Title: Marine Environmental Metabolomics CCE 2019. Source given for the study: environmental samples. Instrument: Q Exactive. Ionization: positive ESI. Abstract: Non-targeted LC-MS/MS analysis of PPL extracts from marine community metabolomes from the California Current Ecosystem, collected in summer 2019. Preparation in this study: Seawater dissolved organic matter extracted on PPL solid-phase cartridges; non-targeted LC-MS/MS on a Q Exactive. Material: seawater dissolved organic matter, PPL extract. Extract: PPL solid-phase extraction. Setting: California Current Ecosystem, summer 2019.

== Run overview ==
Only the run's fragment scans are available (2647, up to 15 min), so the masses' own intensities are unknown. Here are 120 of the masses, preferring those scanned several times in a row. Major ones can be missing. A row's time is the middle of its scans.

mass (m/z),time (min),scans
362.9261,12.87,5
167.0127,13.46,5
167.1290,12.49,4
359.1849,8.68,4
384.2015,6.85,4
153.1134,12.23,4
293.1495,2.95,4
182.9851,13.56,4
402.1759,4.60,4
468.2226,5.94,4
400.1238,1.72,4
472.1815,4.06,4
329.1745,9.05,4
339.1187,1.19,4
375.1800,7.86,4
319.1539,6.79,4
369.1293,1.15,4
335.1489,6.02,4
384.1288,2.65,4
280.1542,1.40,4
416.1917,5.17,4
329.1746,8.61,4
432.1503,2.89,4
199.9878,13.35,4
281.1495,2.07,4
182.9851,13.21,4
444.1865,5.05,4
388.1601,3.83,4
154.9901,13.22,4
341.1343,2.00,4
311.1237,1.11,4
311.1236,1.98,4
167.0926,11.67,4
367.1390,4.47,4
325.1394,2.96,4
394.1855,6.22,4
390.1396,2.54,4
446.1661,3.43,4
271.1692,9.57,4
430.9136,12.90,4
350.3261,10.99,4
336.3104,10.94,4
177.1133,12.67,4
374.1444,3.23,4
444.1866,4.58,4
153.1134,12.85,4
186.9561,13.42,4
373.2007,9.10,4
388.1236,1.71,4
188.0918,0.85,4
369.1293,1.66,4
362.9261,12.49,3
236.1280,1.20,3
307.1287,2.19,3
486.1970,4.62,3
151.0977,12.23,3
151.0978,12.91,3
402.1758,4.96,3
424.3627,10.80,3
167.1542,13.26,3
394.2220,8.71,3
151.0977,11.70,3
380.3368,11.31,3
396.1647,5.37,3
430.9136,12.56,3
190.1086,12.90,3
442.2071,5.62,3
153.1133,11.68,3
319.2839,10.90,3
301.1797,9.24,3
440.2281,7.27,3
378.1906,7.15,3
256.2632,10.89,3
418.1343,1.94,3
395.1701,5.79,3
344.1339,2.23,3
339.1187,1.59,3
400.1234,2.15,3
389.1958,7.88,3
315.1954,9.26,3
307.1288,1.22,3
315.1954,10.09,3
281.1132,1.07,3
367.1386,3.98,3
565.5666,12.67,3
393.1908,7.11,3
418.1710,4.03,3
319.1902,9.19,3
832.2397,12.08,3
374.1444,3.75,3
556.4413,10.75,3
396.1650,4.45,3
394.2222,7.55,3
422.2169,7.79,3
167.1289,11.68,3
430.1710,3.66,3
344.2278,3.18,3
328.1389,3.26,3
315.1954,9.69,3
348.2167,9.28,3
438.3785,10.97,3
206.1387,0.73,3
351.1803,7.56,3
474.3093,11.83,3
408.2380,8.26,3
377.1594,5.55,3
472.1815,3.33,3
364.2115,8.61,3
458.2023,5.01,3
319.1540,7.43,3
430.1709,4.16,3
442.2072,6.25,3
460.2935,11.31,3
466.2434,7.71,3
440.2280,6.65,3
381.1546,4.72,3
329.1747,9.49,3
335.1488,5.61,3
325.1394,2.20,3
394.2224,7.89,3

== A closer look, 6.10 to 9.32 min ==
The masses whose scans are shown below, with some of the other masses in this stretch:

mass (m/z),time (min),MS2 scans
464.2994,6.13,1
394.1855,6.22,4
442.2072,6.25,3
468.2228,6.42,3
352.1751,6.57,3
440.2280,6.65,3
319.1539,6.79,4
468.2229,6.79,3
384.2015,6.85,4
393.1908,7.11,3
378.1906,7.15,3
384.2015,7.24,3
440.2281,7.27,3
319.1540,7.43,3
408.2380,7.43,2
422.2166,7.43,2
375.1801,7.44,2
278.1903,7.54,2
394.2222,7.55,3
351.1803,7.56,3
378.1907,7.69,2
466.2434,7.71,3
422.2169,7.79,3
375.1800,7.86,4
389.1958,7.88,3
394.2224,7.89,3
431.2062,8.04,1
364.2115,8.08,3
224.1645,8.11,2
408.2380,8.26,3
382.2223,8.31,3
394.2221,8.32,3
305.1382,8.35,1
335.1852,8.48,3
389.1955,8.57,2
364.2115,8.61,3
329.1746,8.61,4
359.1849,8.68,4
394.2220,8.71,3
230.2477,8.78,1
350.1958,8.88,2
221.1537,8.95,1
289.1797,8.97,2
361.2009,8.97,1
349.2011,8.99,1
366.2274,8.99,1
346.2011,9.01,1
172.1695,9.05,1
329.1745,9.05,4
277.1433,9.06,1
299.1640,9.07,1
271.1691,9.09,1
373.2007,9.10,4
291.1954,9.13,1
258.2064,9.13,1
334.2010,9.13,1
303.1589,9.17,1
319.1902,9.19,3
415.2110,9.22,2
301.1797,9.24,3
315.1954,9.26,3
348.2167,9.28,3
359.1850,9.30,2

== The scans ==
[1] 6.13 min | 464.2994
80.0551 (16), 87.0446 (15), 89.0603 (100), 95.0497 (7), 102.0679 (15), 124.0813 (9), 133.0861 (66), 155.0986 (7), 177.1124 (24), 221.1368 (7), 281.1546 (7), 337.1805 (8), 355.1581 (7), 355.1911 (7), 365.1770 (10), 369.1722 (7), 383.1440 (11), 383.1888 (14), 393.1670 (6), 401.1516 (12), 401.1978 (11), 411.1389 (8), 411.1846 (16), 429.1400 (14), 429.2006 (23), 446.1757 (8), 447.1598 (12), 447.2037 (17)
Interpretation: Small ions: 133.0861 C6H13O3+, 95.0497 C6H7O+, 89.0603 C4H9O2+, 87.0446 C4H7O2+. Tentative formulas, best first: C26H42NO6+, score 0.08. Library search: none.

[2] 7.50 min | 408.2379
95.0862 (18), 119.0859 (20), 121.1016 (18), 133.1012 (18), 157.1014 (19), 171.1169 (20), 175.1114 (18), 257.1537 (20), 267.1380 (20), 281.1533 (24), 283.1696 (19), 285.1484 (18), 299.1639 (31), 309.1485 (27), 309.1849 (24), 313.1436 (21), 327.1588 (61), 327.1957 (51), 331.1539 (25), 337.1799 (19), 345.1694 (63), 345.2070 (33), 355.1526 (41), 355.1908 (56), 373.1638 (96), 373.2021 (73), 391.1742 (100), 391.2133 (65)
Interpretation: Ion C22H34NO6+, likely [M+NH4]+ of C22H30O6; structure open.
Fragment ions:
  391.2133 = C22H31O6+ (loss of NH3)
  373.2021 = C22H29O5+ (loss of H2O + NH3)
  355.1908 = C22H27O4+ (loss of 2 H2O + NH3)
  345.2070 = C21H29O4+ (loss of CH5NO2)
  345.1694 = C20H25O5+
  337.1799 = C22H25O3+
  331.1539 = C19H23O5+
  327.1957 = C21H27O3+
  313.1436 = C19H21O4+
  309.1849 = C21H25O2+
  309.1485 = C20H21O3+
  283.1696 = C19H23O2+
  257.1537 = C17H21O2+ (loss of C5H13NO4)
  175.1114 = C12H15O+
  171.1169 = C13H15+
  133.1012 = C10H13+
  121.1016 = C9H13+
  119.0859 = C9H11+
  95.0862 = C7H11+

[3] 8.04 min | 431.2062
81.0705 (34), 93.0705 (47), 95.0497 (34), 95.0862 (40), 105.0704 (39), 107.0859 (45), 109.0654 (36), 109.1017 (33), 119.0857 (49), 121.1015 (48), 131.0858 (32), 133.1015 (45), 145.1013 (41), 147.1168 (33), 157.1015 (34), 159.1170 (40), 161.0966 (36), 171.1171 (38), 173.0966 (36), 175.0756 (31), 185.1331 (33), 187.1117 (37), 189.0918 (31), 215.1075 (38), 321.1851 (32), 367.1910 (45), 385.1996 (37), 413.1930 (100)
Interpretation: Precursor loses CH2O2 + H2O to 367.1910. Small ions: 171.1171 C13H15+, 159.1170 C12H15+, 147.1168 C11H15+, 133.1015 C10H13+, 131.0858 C10H11+, 121.1015 C9H13+, 119.0857 C9H11+, 109.1017 C8H13+, 109.0654 C7H9O+, 107.0859 C8H11+, 105.0704 C8H9+, 95.0862 C7H11+, 95.0497 C6H7O+, 93.0705 C7H9+, 81.0705 C6H9+. Formula: undetermined. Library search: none.

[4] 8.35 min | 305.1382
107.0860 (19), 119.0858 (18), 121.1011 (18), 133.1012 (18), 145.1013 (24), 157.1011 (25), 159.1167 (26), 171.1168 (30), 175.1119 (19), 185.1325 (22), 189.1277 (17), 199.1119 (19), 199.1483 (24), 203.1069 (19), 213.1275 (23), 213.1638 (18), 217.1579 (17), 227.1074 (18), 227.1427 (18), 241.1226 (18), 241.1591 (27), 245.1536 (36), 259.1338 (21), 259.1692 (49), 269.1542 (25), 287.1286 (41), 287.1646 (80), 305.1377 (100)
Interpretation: The ion is C17H21O5+.
Fragment ions:
  305.1377 = precursor
  287.1286 = C17H19O4+ (loss of H2O)
  259.1338 = C16H19O3+ (loss of CH2O2)
  241.1226 = C16H17O2+ (loss of CH2O2 + H2O)
  227.1427 = C16H19O+ (loss of CH2O4)
  227.1074 = C15H15O2+ (loss of C2H6O3)
  213.1275 = C15H17O+ (loss of C2H4O4)
  203.1069 = C13H15O2+ (loss of C4H6O3)
  199.1483 = C15H19+ (loss of C2H2O5)
  199.1119 = C14H15O+ (loss of C3H6O4)
  189.1277 = C13H17O+ (loss of C4H4O4)
  185.1325 = C14H17+ (loss of C3H4O5)
  175.1119 = C12H15O+ (loss of C5H6O4)
  171.1168 = C13H15+ (loss of C4H6O5)
  159.1167 = C12H15+ (loss of C5H6O5)
  133.1012 = C10H13+ (loss of C7H8O5)
  121.1011 = C9H13+ (loss of C8H8O5)
  119.0858 = C9H11+ (loss of C8H10O5)
  107.0860 = C8H11+ (loss of C9H10O5)

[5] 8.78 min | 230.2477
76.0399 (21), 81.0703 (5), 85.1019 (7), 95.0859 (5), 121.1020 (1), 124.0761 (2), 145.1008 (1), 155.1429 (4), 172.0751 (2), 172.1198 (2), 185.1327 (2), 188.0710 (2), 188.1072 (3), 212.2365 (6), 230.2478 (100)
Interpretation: Ion formula probably C14H32NO+.

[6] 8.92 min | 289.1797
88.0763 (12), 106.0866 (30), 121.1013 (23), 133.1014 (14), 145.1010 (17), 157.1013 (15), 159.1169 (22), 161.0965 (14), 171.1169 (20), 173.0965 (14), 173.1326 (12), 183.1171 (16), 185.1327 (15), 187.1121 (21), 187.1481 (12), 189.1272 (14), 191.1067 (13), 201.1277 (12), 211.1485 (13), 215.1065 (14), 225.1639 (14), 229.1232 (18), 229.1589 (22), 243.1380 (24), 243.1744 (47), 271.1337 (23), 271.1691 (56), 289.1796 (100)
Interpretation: The ion is C18H25O3+.
Fragment ions:
  289.1796 = precursor
  271.1691 = C18H23O2+ (loss of H2O)
  243.1744 = C17H23O+ (loss of CH2O2)
  243.1380 = C16H19O2+ (loss of C2H6O)
  229.1589 = C16H21O+ (loss of C2H4O2)
  229.1232 = C15H17O2+ (loss of C3H8O)
  225.1639 = C17H21+ (loss of CH2O2 + H2O)
  215.1065 = C14H15O2+ (loss of C4H10O)
  211.1485 = C16H19+ (loss of C2H6O3)
  201.1277 = C14H17O+ (loss of C4H8O2)
  191.1067 = C12H15O2+ (loss of C6H10O)
  189.1272 = C13H17O+ (loss of C5H8O2)
  187.1481 = C14H19+ (loss of C4H6O3)
  187.1121 = C13H15O+ (loss of C5H10O2)
  185.1327 = C14H17+ (loss of C4H8O3)
  183.1171 = C14H15+ (loss of C4H10O3)
  173.1326 = C13H17+ (loss of C5H8O3)
  171.1169 = C13H15+ (loss of C5H10O3)
  161.0965 = C11H13O+ (loss of C7H12O2)
  159.1169 = C12H15+ (loss of C6H10O3)
  133.1014 = C10H13+ (loss of C8H12O3)
  121.1013 = C9H13+ (loss of C9H12O3)

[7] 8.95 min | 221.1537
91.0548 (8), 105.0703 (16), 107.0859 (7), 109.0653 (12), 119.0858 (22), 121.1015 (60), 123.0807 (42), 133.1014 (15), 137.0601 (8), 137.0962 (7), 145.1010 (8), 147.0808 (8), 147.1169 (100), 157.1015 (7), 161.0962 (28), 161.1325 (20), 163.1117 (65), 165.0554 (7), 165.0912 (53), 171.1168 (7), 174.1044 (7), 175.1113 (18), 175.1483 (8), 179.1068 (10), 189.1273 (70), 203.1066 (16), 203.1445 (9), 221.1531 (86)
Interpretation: The ion is C14H21O2+.
Fragment ions:
  221.1531 = precursor
  203.1445 = C14H19O+ (loss of H2O)
  189.1273 = C13H17O+ (loss of CH4O)
  179.1068 = C11H15O2+ (loss of C3H6)
  175.1483 = C13H19+ (loss of CH2O2)
  175.1113 = C12H15O+ (loss of C2H6O)
  171.1168 = C13H15+
  165.0912 = C10H13O2+ (loss of C4H8)
  163.1117 = C11H15O+ (loss of C3H6O)
  161.1325 = C12H17+ (loss of C2H4O2)
  161.0962 = C11H13O+ (loss of C3H8O)
  147.1169 = C11H15+ (loss of C3H6O2)
  147.0808 = C10H11O+ (loss of C4H10O)
  137.0962 = C9H13O+ (loss of C5H8O)
  137.0601 = C8H9O2+ (loss of C6H12)
  133.1014 = C10H13+ (loss of C4H8O2)
  123.0807 = C8H11O+ (loss of C6H10O)
  121.1015 = C9H13+ (loss of C5H8O2)
  119.0858 = C9H11+ (loss of C5H10O2)
  109.0653 = C7H9O+ (loss of C7H12O)
  107.0859 = C8H11+ (loss of C6H10O2)
  105.0703 = C8H9+ (loss of C6H12O2)
  91.0548 = C7H7+ (loss of C7H14O2)

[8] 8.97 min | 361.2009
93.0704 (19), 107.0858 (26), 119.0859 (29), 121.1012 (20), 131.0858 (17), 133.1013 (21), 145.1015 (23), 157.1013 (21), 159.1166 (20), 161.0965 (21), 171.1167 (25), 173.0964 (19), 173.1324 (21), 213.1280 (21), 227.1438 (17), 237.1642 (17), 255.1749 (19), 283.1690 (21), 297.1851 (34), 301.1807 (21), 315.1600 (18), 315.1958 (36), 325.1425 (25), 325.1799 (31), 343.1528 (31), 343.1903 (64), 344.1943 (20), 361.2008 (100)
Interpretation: The ion is C21H29O5+.
Fragment ions:
  361.2008 = precursor
  343.1903 = C21H27O4+ (loss of H2O)
  325.1799 = C21H25O3+ (loss of 2 H2O)
  315.1958 = C20H27O3+ (loss of CH2O2)
  315.1600 = C19H23O4+ (loss of C2H6O)
  301.1807 = C19H25O3+ (loss of C2H4O2)
  297.1851 = C20H25O2+ (loss of CH2O2 + H2O)
  255.1749 = C18H23O+ (loss of C3H6O4)
  237.1642 = C18H21+ (loss of C3H8O5)
  227.1438 = C16H19O+ (loss of C5H10O4)
  213.1280 = C15H17O+ (loss of C6H12O4)
  173.1324 = C13H17+ (loss of C8H12O5)
  171.1167 = C13H15+ (loss of C8H14O5)
  161.0965 = C11H13O+
  159.1166 = C12H15+
  133.1013 = C10H13+
  131.0858 = C10H11+
  121.1012 = C9H13+
  119.0859 = C9H11+
  107.0858 = C8H11+
  93.0704 = C7H9+

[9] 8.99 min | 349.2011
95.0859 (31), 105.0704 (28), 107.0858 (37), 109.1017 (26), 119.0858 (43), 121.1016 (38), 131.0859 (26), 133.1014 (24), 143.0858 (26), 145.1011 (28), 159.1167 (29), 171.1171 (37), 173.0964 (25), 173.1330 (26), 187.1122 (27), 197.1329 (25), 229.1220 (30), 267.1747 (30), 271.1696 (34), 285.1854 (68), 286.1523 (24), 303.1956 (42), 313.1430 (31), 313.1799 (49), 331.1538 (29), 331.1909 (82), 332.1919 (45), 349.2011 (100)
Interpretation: The ion is C20H29O5+.
Fragment ions:
  349.2011 = precursor
  331.1909 = C20H27O4+ (loss of H2O)
  313.1799 = C20H25O3+ (loss of 2 H2O)
  303.1956 = C19H27O3+ (loss of CH2O2)
  285.1854 = C19H25O2+ (loss of CH2O2 + H2O)
  271.1696 = C18H23O2+ (loss of C2H6O3)
  267.1747 = C19H23O+
  229.1220 = C15H17O2+ (loss of C5H12O3)
  197.1329 = C15H17+ (loss of C5H12O5)
  187.1122 = C13H15O+ (loss of C7H14O4)
  173.1330 = C13H17+ (loss of C7H12O5)
  171.1171 = C13H15+ (loss of C7H14O5)
  159.1167 = C12H15+ (loss of C8H14O5)
  143.0858 = C11H11+
  133.1014 = C10H13+
  131.0859 = C10H11+
  121.1016 = C9H13+
  119.0858 = C9H11+
  109.1017 = C8H13+
  107.0858 = C8H11+
  105.0704 = C8H9+
  95.0859 = C7H11+

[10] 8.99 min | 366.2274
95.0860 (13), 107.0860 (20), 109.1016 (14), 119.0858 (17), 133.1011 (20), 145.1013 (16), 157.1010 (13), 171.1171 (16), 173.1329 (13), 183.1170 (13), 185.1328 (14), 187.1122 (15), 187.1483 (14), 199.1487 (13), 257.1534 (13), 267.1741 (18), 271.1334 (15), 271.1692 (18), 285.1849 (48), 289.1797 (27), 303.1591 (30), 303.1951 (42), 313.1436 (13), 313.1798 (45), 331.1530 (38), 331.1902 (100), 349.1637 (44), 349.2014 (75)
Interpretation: Ion C20H32NO5+, likely [M+NH4]+ of C20H28O5; structure open.
Fragment ions:
  349.2014 = C20H29O5+ (loss of NH3)
  331.1902 = C20H27O4+ (loss of H2O + NH3)
  313.1798 = C20H25O3+ (loss of 2 H2O + NH3)
  303.1591 = C18H23O4+
  289.1797 = C18H25O3+ (loss of C2H7NO2)
  285.1849 = C19H25O2+
  271.1692 = C18H23O2+
  271.1334 = C17H19O3+
  267.1741 = C19H23O+
  257.1534 = C17H21O2+
  199.1487 = C15H19+ (loss of C5H13NO5)
  187.1483 = C14H19+ (loss of C6H13NO5)
  187.1122 = C13H15O+ (loss of C7H17NO4)
  185.1328 = C14H17+ (loss of C6H15NO5)
  183.1170 = C14H15+
  173.1329 = C13H17+ (loss of C7H15NO5)
  171.1171 = C13H15+ (loss of C7H17NO5)
  133.1011 = C10H13+
  119.0858 = C9H11+
  109.1016 = C8H13+
  107.0860 = C8H11+
  95.0860 = C7H11+

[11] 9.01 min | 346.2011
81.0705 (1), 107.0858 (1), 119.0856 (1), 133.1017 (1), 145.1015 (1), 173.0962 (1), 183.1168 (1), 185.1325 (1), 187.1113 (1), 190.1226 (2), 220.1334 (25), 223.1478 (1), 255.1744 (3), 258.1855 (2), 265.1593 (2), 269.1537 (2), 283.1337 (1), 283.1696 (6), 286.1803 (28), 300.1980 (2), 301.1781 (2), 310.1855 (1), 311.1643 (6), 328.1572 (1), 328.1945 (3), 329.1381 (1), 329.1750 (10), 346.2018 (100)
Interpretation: The ion is C20H28NO4+.
Fragment ions:
  346.2018 = precursor
  329.1750 = C20H25O4+ (loss of NH3)
  311.1643 = C20H23O3+ (loss of H2O + NH3)
  286.1803 = C18H24NO2+ (loss of C2H4O2)
  283.1696 = C19H23O2+ (loss of CH5NO2)
  283.1337 = C18H19O3+
  269.1537 = C18H21O2+ (loss of C2H7NO2)
  265.1593 = C19H21O+
  258.1855 = C17H24NO+ (loss of C3H4O3)
  255.1744 = C18H23O+ (loss of C2H5NO3)
  223.1478 = C17H19+ (loss of C3H9NO4)
  220.1334 = C13H18NO2+ (loss of C7H10O2)
  190.1226 = C12H16NO+ (loss of C8H12O3)
  187.1113 = C13H15O+ (loss of C7H13NO3)
  183.1168 = C14H15+ (loss of C6H13NO4)
  119.0856 = C9H11+
  81.0705 = C6H9+

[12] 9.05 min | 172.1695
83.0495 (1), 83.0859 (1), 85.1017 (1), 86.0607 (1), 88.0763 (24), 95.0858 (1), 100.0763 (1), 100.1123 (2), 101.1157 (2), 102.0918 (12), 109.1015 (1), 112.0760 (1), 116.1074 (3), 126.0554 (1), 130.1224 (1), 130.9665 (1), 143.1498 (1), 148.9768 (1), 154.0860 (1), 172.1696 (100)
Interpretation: Ion C10H22NO+, likely [M+H]+ of C10H21NO; structure open.
Chance of each structure for C10H21NO [M+H]+:
  12% Decanamide, CCCCCCCCCC(N)=O
  7% N,N-Dimethyloctanamide, CCCCCCCC(=O)N(C)C
  81% other
Fragment ions:
  172.1696 = precursor
  116.1074 = C6H14NO+ (loss of C4H8)
  109.1015 = C8H13+
  102.0918 = C5H12NO+ (loss of C5H10)
  100.1123 = C6H14N+ (loss of C4H8O)
  88.0763 = C4H10NO+ (loss of C6H12)
  85.1017 = C6H13+ (loss of C4H9NO)

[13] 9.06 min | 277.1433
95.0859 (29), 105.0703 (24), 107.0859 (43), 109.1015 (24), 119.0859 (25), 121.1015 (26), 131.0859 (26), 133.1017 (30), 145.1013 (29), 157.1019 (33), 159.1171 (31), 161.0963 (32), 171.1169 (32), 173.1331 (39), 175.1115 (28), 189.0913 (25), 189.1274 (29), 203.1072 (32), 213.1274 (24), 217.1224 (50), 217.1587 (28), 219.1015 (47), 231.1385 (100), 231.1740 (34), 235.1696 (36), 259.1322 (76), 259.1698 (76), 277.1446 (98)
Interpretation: The ion is C16H21O4+.
Fragment ions:
  277.1446 = precursor
  231.1385 = C15H19O2+ (loss of CH2O2)
  219.1015 = C13H15O3+ (loss of C3H6O)
  217.1224 = C14H17O2+ (loss of C2H4O2)
  213.1274 = C15H17O+ (loss of CH2O2 + H2O)
  203.1072 = C13H15O2+ (loss of C3H6O2)
  189.1274 = C13H17O+ (loss of C3H4O3)
  189.0913 = C12H13O2+ (loss of C4H8O2)
  175.1115 = C12H15O+ (loss of C4H6O3)
  173.1331 = C13H17+ (loss of C3H4O4)
  171.1169 = C13H15+ (loss of C3H6O4)
  161.0963 = C11H13O+ (loss of C5H8O3)
  159.1171 = C12H15+ (loss of C4H6O4)
  133.1017 = C10H13+ (loss of C6H8O4)
  131.0859 = C10H11+ (loss of C6H10O4)
  121.1015 = C9H13+ (loss of C7H8O4)
  119.0859 = C9H11+ (loss of C7H10O4)
  109.1015 = C8H13+ (loss of C8H8O4)
  107.0859 = C8H11+ (loss of C8H10O4)
  105.0703 = C8H9+ (loss of C8H12O4)
  95.0859 = C7H11+ (loss of C9H10O4)

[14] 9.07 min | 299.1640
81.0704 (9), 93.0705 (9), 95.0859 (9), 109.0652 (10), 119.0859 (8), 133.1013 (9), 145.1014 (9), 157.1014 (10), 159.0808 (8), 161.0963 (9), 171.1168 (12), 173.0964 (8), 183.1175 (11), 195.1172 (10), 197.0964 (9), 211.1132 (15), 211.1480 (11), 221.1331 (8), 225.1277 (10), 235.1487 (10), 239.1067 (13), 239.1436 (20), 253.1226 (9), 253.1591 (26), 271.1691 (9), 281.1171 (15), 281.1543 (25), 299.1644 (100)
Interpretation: The ion is C19H23O3+.
Fragment ions:
  299.1644 = precursor
  281.1543 = C19H21O2+ (loss of H2O)
  271.1691 = C18H23O2+ (loss of CO)
  253.1591 = C18H21O+ (loss of CH2O2)
  253.1226 = C17H17O2+ (loss of C2H6O)
  239.1436 = C17H19O+ (loss of C2H4O2)
  239.1067 = C16H15O2+ (loss of C3H8O)
  235.1487 = C18H19+ (loss of CH2O2 + H2O)
  225.1277 = C16H17O+ (loss of C3H6O2)
  221.1331 = C17H17+ (loss of C2H6O3)
  211.1480 = C16H19+ (loss of C3H4O3)
  211.1132 = C15H15O+ (loss of C4H8O2)
  197.0964 = C14H13O+ (loss of C5H10O2)
  195.1172 = C15H15+ (loss of C4H8O3)
  183.1175 = C14H15+ (loss of C5H8O3)
  171.1168 = C13H15+ (loss of C6H8O3)
  161.0963 = C11H13O+ (loss of C8H10O2)
  159.0808 = C11H11O+ (loss of C8H12O2)
  133.1013 = C10H13+ (loss of C9H10O3)
  119.0859 = C9H11+ (loss of C10H12O3)
  109.0652 = C7H9O+ (loss of C12H14O2)
  95.0859 = C7H11+
  93.0705 = C7H9+
  81.0704 = C6H9+

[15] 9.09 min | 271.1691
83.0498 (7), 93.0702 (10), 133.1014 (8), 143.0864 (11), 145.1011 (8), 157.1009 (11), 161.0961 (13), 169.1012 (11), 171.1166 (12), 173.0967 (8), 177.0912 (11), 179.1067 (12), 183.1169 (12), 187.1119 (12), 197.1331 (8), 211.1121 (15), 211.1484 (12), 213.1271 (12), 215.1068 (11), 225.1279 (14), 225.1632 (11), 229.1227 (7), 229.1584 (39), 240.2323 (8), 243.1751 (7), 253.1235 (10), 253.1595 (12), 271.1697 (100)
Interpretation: The ion is C18H23O2+.
Fragment ions:
  271.1697 = precursor
  253.1595 = C18H21O+ (loss of H2O)
  243.1751 = C17H23O+ (loss of CO)
  229.1584 = C16H21O+ (loss of C2H2O)
  229.1227 = C15H17O2+ (loss of C3H6)
  225.1279 = C16H17O+ (loss of C2H6O)
  215.1068 = C14H15O2+ (loss of C4H8)
  213.1271 = C15H17O+ (loss of C3H6O)
  211.1484 = C16H19+ (loss of C2H4O2)
  211.1121 = C15H15O+ (loss of C3H8O)
  197.1331 = C15H17+ (loss of C3H6O2)
  187.1119 = C13H15O+ (loss of C5H8O)
  183.1169 = C14H15+ (loss of C4H8O2)
  179.1067 = C11H15O2+ (loss of C7H8)
  177.0912 = C11H13O2+ (loss of C7H10)
  171.1166 = C13H15+ (loss of C5H8O2)
  169.1012 = C13H13+ (loss of C5H10O2)
  161.0961 = C11H13O+ (loss of C7H10O)
  143.0864 = C11H11+ (loss of C7H12O2)
  133.1014 = C10H13+ (loss of C8H10O2)
  93.0702 = C7H9+ (loss of C11H14O2)
  83.0498 = C5H7O+ (loss of C13H16O)

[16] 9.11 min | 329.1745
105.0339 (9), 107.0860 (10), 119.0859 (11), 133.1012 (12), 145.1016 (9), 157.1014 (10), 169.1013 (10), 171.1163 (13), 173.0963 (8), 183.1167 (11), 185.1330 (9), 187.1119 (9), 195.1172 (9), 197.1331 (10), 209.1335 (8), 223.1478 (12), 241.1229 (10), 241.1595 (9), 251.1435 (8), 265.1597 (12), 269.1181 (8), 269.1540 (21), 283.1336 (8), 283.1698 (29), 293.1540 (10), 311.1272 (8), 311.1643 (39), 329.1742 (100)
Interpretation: The ion is C20H25O4+.
Fragment ions:
  329.1742 = precursor
  311.1643 = C20H23O3+ (loss of H2O)
  293.1540 = C20H21O2+ (loss of 2 H2O)
  283.1698 = C19H23O2+ (loss of CH2O2)
  283.1336 = C18H19O3+ (loss of C2H6O)
  269.1540 = C18H21O2+ (loss of C2H4O2)
  269.1181 = C17H17O3+ (loss of C3H8O)
  265.1597 = C19H21O+ (loss of CH2O2 + H2O)
  251.1435 = C18H19O+ (loss of C2H6O3)
  241.1595 = C17H21O+ (loss of C3H4O3)
  241.1229 = C16H17O2+ (loss of C4H8O2)
  223.1478 = C17H19+ (loss of C3H6O4)
  209.1335 = C16H17+ (loss of C4H8O4)
  197.1331 = C15H17+ (loss of C5H8O4)
  195.1172 = C15H15+ (loss of C5H10O4)
  187.1119 = C13H15O+ (loss of C7H10O3)
  185.1330 = C14H17+ (loss of C6H8O4)
  183.1167 = C14H15+ (loss of C6H10O4)
  171.1163 = C13H15+ (loss of C7H10O4)
  169.1013 = C13H13+ (loss of C7H12O4)
  133.1012 = C10H13+ (loss of C10H12O4)
  119.0859 = C9H11+
  107.0860 = C8H11+
  105.0339 = C7H5O+

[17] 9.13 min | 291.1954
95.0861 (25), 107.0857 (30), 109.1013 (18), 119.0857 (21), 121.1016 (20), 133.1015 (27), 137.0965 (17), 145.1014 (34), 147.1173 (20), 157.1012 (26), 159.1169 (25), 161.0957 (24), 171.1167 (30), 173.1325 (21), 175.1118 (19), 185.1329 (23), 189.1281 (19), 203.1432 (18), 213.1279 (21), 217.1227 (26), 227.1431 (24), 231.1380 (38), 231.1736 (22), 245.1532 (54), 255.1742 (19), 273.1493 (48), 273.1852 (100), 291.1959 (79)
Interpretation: The ion is C18H27O3+.
Fragment ions:
  291.1959 = precursor
  273.1852 = C18H25O2+ (loss of H2O)
  255.1742 = C18H23O+ (loss of 2 H2O)
  231.1380 = C15H19O2+ (loss of C3H8O)
  227.1431 = C16H19O+
  217.1227 = C14H17O2+ (loss of C4H10O)
  213.1279 = C15H17O+
  203.1432 = C14H19O+ (loss of C4H8O2)
  189.1281 = C13H17O+ (loss of C5H10O2)
  185.1329 = C14H17+ (loss of C4H10O3)
  175.1118 = C12H15O+ (loss of C6H12O2)
  173.1325 = C13H17+ (loss of C5H10O3)
  171.1167 = C13H15+ (loss of C5H12O3)
  161.0957 = C11H13O+ (loss of C7H14O2)
  159.1169 = C12H15+ (loss of C6H12O3)
  147.1173 = C11H15+ (loss of C7H12O3)
  137.0965 = C9H13O+ (loss of C9H14O2)
  133.1015 = C10H13+ (loss of C8H14O3)
  121.1016 = C9H13+ (loss of C9H14O3)
  119.0857 = C9H11+ (loss of C9H16O3)
  109.1013 = C8H13+ (loss of C10H14O3)
  107.0857 = C8H11+ (loss of C10H16O3)
  95.0861 = C7H11+ (loss of C11H16O3)

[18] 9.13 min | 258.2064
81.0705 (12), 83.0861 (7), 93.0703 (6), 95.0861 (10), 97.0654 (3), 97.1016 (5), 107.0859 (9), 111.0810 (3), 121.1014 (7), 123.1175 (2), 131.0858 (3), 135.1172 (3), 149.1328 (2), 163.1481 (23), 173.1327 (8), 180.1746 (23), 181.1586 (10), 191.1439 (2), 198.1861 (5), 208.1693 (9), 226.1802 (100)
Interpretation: Ion C14H28NO3+, likely [M+H]+ of C14H27NO3; structure open. Class: Fatty Acyls.
Chance of each structure for C14H27NO3 [M+H]+:
  9% COC(=O)CCCCCCCCCCCC(N)=O (in silico)
  3% 14-amino-14-oxotetradecanoic acid, NC(=O)CCCCCCCCCCCCC(=O)O (in silico)
  88% other
Fragment ions:
  226.1802 = C13H24NO2+ (loss of CH4O)
  208.1693 = C13H22NO+
  198.1861 = C12H24NO+ (loss of C2H4O2)
  181.1586 = C12H21O+ (loss of C2H7NO2)
  180.1746 = C12H22N+ (loss of C2H6O3)
  173.1327 = C13H17+
  163.1481 = C12H19+
  121.1014 = C9H13+
  107.0859 = C8H11+
  97.1016 = C7H13+ (loss of C7H15NO3)
  95.0861 = C7H11+ (loss of C7H17NO3)
  93.0703 = C7H9+
  83.0861 = C6H11+ (loss of C8H17NO3)
  81.0705 = C6H9+ (loss of C8H19NO3)

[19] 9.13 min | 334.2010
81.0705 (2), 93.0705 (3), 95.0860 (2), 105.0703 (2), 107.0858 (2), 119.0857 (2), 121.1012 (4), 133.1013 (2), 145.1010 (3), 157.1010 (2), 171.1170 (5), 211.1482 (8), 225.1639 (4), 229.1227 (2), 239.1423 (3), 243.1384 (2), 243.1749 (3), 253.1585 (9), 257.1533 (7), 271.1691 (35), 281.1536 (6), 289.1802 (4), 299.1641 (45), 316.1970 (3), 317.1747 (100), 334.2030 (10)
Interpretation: Ion C19H28NO4+, likely [M+NH4]+ of C19H24O4; structure open.
Fragment ions:
  334.2030 = precursor
  317.1747 = C19H25O4+ (loss of NH3)
  299.1641 = C19H23O3+ (loss of H2O + NH3)
  281.1536 = C19H21O2+ (loss of 2 H2O + NH3)
  271.1691 = C18H23O2+ (loss of CH5NO2)
  257.1533 = C17H21O2+ (loss of C2H7NO2)
  253.1585 = C18H21O+
  211.1482 = C16H19+ (loss of C3H9NO4)
  171.1170 = C13H15+ (loss of C6H13NO4)

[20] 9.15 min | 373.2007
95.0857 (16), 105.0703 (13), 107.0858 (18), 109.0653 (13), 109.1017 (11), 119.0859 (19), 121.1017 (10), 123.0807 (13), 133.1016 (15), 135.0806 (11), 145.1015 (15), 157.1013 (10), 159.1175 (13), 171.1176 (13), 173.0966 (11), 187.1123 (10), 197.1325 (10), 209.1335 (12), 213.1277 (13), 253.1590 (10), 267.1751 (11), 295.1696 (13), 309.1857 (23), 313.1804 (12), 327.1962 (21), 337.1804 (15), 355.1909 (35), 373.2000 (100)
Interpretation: The ion is C22H29O5+.
Fragment ions:
  373.2000 = precursor
  355.1909 = C22H27O4+ (loss of H2O)
  337.1804 = C22H25O3+ (loss of 2 H2O)
  327.1962 = C21H27O3+ (loss of CH2O2)
  313.1804 = C20H25O3+ (loss of C2H4O2)
  309.1857 = C21H25O2+ (loss of CH2O2 + H2O)
  295.1696 = C20H23O2+ (loss of C2H6O3)
  267.1751 = C19H23O+ (loss of C3H6O4)
  253.1590 = C18H21O+ (loss of C4H8O4)
  213.1277 = C15H17O+ (loss of C7H12O4)
  209.1335 = C16H17+ (loss of C6H12O5)
  197.1325 = C15H17+ (loss of C7H12O5)
  187.1123 = C13H15O+ (loss of C9H14O4)
  171.1176 = C13H15+
  159.1175 = C12H15+
  135.0806 = C9H11O+
  133.1016 = C10H13+
  123.0807 = C8H11O+
  121.1017 = C9H13+
  119.0859 = C9H11+
  109.1017 = C8H13+
  109.0653 = C7H9O+
  107.0858 = C8H11+
  105.0703 = C8H9+
  95.0857 = C7H11+

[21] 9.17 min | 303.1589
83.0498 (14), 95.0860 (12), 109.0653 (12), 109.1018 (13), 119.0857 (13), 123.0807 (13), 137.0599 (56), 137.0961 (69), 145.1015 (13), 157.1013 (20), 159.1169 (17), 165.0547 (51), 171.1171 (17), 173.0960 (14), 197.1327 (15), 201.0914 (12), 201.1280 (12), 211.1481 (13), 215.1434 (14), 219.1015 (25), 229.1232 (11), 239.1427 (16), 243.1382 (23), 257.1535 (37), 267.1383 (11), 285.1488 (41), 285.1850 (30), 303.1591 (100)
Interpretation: The ion is C18H23O4+.
Fragment ions:
  303.1591 = precursor
  285.1488 = C18H21O3+ (loss of H2O)
  267.1383 = C18H19O2+ (loss of 2 H2O)
  257.1535 = C17H21O2+ (loss of CH2O2)
  243.1382 = C16H19O2+ (loss of C2H4O2)
  239.1427 = C17H19O+ (loss of CH2O2 + H2O)
  229.1232 = C15H17O2+ (loss of C3H6O2)
  219.1015 = C13H15O3+ (loss of C5H8O)
  215.1434 = C15H19O+ (loss of C3H4O3)
  211.1481 = C16H19+ (loss of C2H4O4)
  201.1280 = C14H17O+ (loss of C4H6O3)
  201.0914 = C13H13O2+ (loss of C5H10O2)
  197.1327 = C15H17+ (loss of C3H6O4)
  171.1171 = C13H15+ (loss of C5H8O4)
  165.0547 = C9H9O3+ (loss of C9H14O)
  159.1169 = C12H15+ (loss of C6H8O4)
  137.0961 = C9H13O+ (loss of C9H10O3)
  137.0599 = C8H9O2+ (loss of C10H14O2)
  123.0807 = C8H11O+ (loss of C10H12O3)
  119.0857 = C9H11+ (loss of C9H12O4)
  109.1018 = C8H13+ (loss of C10H10O4)
  109.0653 = C7H9O+ (loss of C11H14O3)
  95.0860 = C7H11+
  83.0498 = C5H7O+

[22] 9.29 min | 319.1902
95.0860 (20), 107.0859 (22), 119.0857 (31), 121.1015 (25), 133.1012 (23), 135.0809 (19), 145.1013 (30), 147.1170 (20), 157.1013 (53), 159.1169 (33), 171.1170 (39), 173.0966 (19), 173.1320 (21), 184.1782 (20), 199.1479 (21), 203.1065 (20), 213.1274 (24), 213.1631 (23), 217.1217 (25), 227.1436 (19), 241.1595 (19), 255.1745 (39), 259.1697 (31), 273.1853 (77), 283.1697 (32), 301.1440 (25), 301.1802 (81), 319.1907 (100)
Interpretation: The ion is C19H27O4+.
Fragment ions:
  319.1907 = precursor
  301.1802 = C19H25O3+ (loss of H2O)
  283.1697 = C19H23O2+ (loss of 2 H2O)
  273.1853 = C18H25O2+ (loss of CH2O2)
  259.1697 = C17H23O2+ (loss of C2H4O2)
  255.1745 = C18H23O+ (loss of CH2O2 + H2O)
  241.1595 = C17H21O+ (loss of C2H6O3)
  227.1436 = C16H19O+ (loss of C3H8O3)
  213.1274 = C15H17O+ (loss of C4H10O3)
  203.1065 = C13H15O2+ (loss of C6H12O2)
  199.1479 = C15H19+ (loss of C4H8O4)
  173.1320 = C13H17+ (loss of C6H10O4)
  171.1170 = C13H15+ (loss of C6H12O4)
  159.1169 = C12H15+ (loss of C7H12O4)
  147.1170 = C11H15+ (loss of C8H12O4)
  135.0809 = C9H11O+ (loss of C10H16O3)
  133.1012 = C10H13+ (loss of C9H14O4)
  121.1015 = C9H13+ (loss of C10H14O4)
  119.0857 = C9H11+
  107.0859 = C8H11+
  95.0860 = C7H11+

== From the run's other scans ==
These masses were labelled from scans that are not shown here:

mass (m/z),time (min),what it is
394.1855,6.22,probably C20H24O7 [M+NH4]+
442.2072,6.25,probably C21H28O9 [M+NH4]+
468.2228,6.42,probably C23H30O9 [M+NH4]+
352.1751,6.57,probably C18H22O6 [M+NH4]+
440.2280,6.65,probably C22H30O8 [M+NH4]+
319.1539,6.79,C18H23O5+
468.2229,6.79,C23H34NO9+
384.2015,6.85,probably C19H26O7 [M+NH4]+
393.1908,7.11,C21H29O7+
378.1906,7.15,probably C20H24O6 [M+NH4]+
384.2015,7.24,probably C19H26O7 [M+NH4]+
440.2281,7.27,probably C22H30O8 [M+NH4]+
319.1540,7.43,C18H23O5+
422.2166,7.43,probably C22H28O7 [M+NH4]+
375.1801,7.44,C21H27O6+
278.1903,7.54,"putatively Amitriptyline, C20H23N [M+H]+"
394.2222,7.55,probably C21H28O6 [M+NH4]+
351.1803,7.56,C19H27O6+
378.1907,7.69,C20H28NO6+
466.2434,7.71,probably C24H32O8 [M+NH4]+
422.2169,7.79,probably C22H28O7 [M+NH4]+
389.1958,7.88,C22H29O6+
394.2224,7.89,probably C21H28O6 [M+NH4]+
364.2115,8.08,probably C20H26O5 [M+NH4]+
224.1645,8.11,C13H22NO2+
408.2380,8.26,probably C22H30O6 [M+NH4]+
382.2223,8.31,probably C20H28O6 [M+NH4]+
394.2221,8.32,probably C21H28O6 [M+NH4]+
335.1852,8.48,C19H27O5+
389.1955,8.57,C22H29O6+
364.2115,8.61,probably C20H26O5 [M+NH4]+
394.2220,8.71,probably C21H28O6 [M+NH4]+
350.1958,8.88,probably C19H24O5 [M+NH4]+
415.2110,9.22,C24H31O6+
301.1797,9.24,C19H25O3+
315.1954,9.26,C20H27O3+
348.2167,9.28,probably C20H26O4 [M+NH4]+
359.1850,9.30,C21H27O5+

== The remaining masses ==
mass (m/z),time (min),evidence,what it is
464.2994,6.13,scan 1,no label
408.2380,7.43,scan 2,probably C22H30O6 [M+NH4]+
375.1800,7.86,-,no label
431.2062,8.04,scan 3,no label
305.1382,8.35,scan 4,C17H21O5+
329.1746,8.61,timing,probably [M+H-H2O]+ of the molecule that gives 364.2115 (C20H26O5)
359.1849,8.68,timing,probably [M+H-H2O]+ of the molecule that gives 394.2220 (C21H28O6)
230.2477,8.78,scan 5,tentatively C14H32NO+
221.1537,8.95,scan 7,C14H21O2+
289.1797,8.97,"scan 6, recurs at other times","C18H25O3+ (perhaps background, or a peak's tail)"
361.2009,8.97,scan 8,C21H29O5+
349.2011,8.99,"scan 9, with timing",probably [M+H]+ of the molecule that gives 366.2274 (C20H28O5)
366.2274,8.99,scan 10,probably C20H28O5 [M+NH4]+
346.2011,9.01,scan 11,C20H28NO4+
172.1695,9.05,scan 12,probably C10H21NO [M+H]+
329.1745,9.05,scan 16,C20H25O4+
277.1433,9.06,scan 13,C16H21O4+
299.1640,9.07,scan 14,C19H23O3+
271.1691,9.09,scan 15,C18H23O2+
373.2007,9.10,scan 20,C22H29O5+
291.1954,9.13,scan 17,C18H27O3+
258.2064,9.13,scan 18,probably C14H27NO3 [M+H]+
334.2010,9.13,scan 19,probably C19H24O4 [M+NH4]+
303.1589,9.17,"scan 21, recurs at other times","C18H23O4+ (perhaps background, or a peak's tail)"
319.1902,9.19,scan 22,C19H27O4+

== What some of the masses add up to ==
- At 8.61 min, 2 masses probably come from one molecule, C20H26O5: 364.2115 [M+NH4]+ and 329.1746 [M+H-H2O]+.
- At 8.71 min, 2 masses probably come from one molecule, C21H28O6: 394.2220 [M+NH4]+ and 359.1849 [M+H-H2O]+.
- At 8.99 min, 2 masses probably come from one molecule, C20H28O5: 366.2274 [M+NH4]+ and 349.2011 [M+H]+.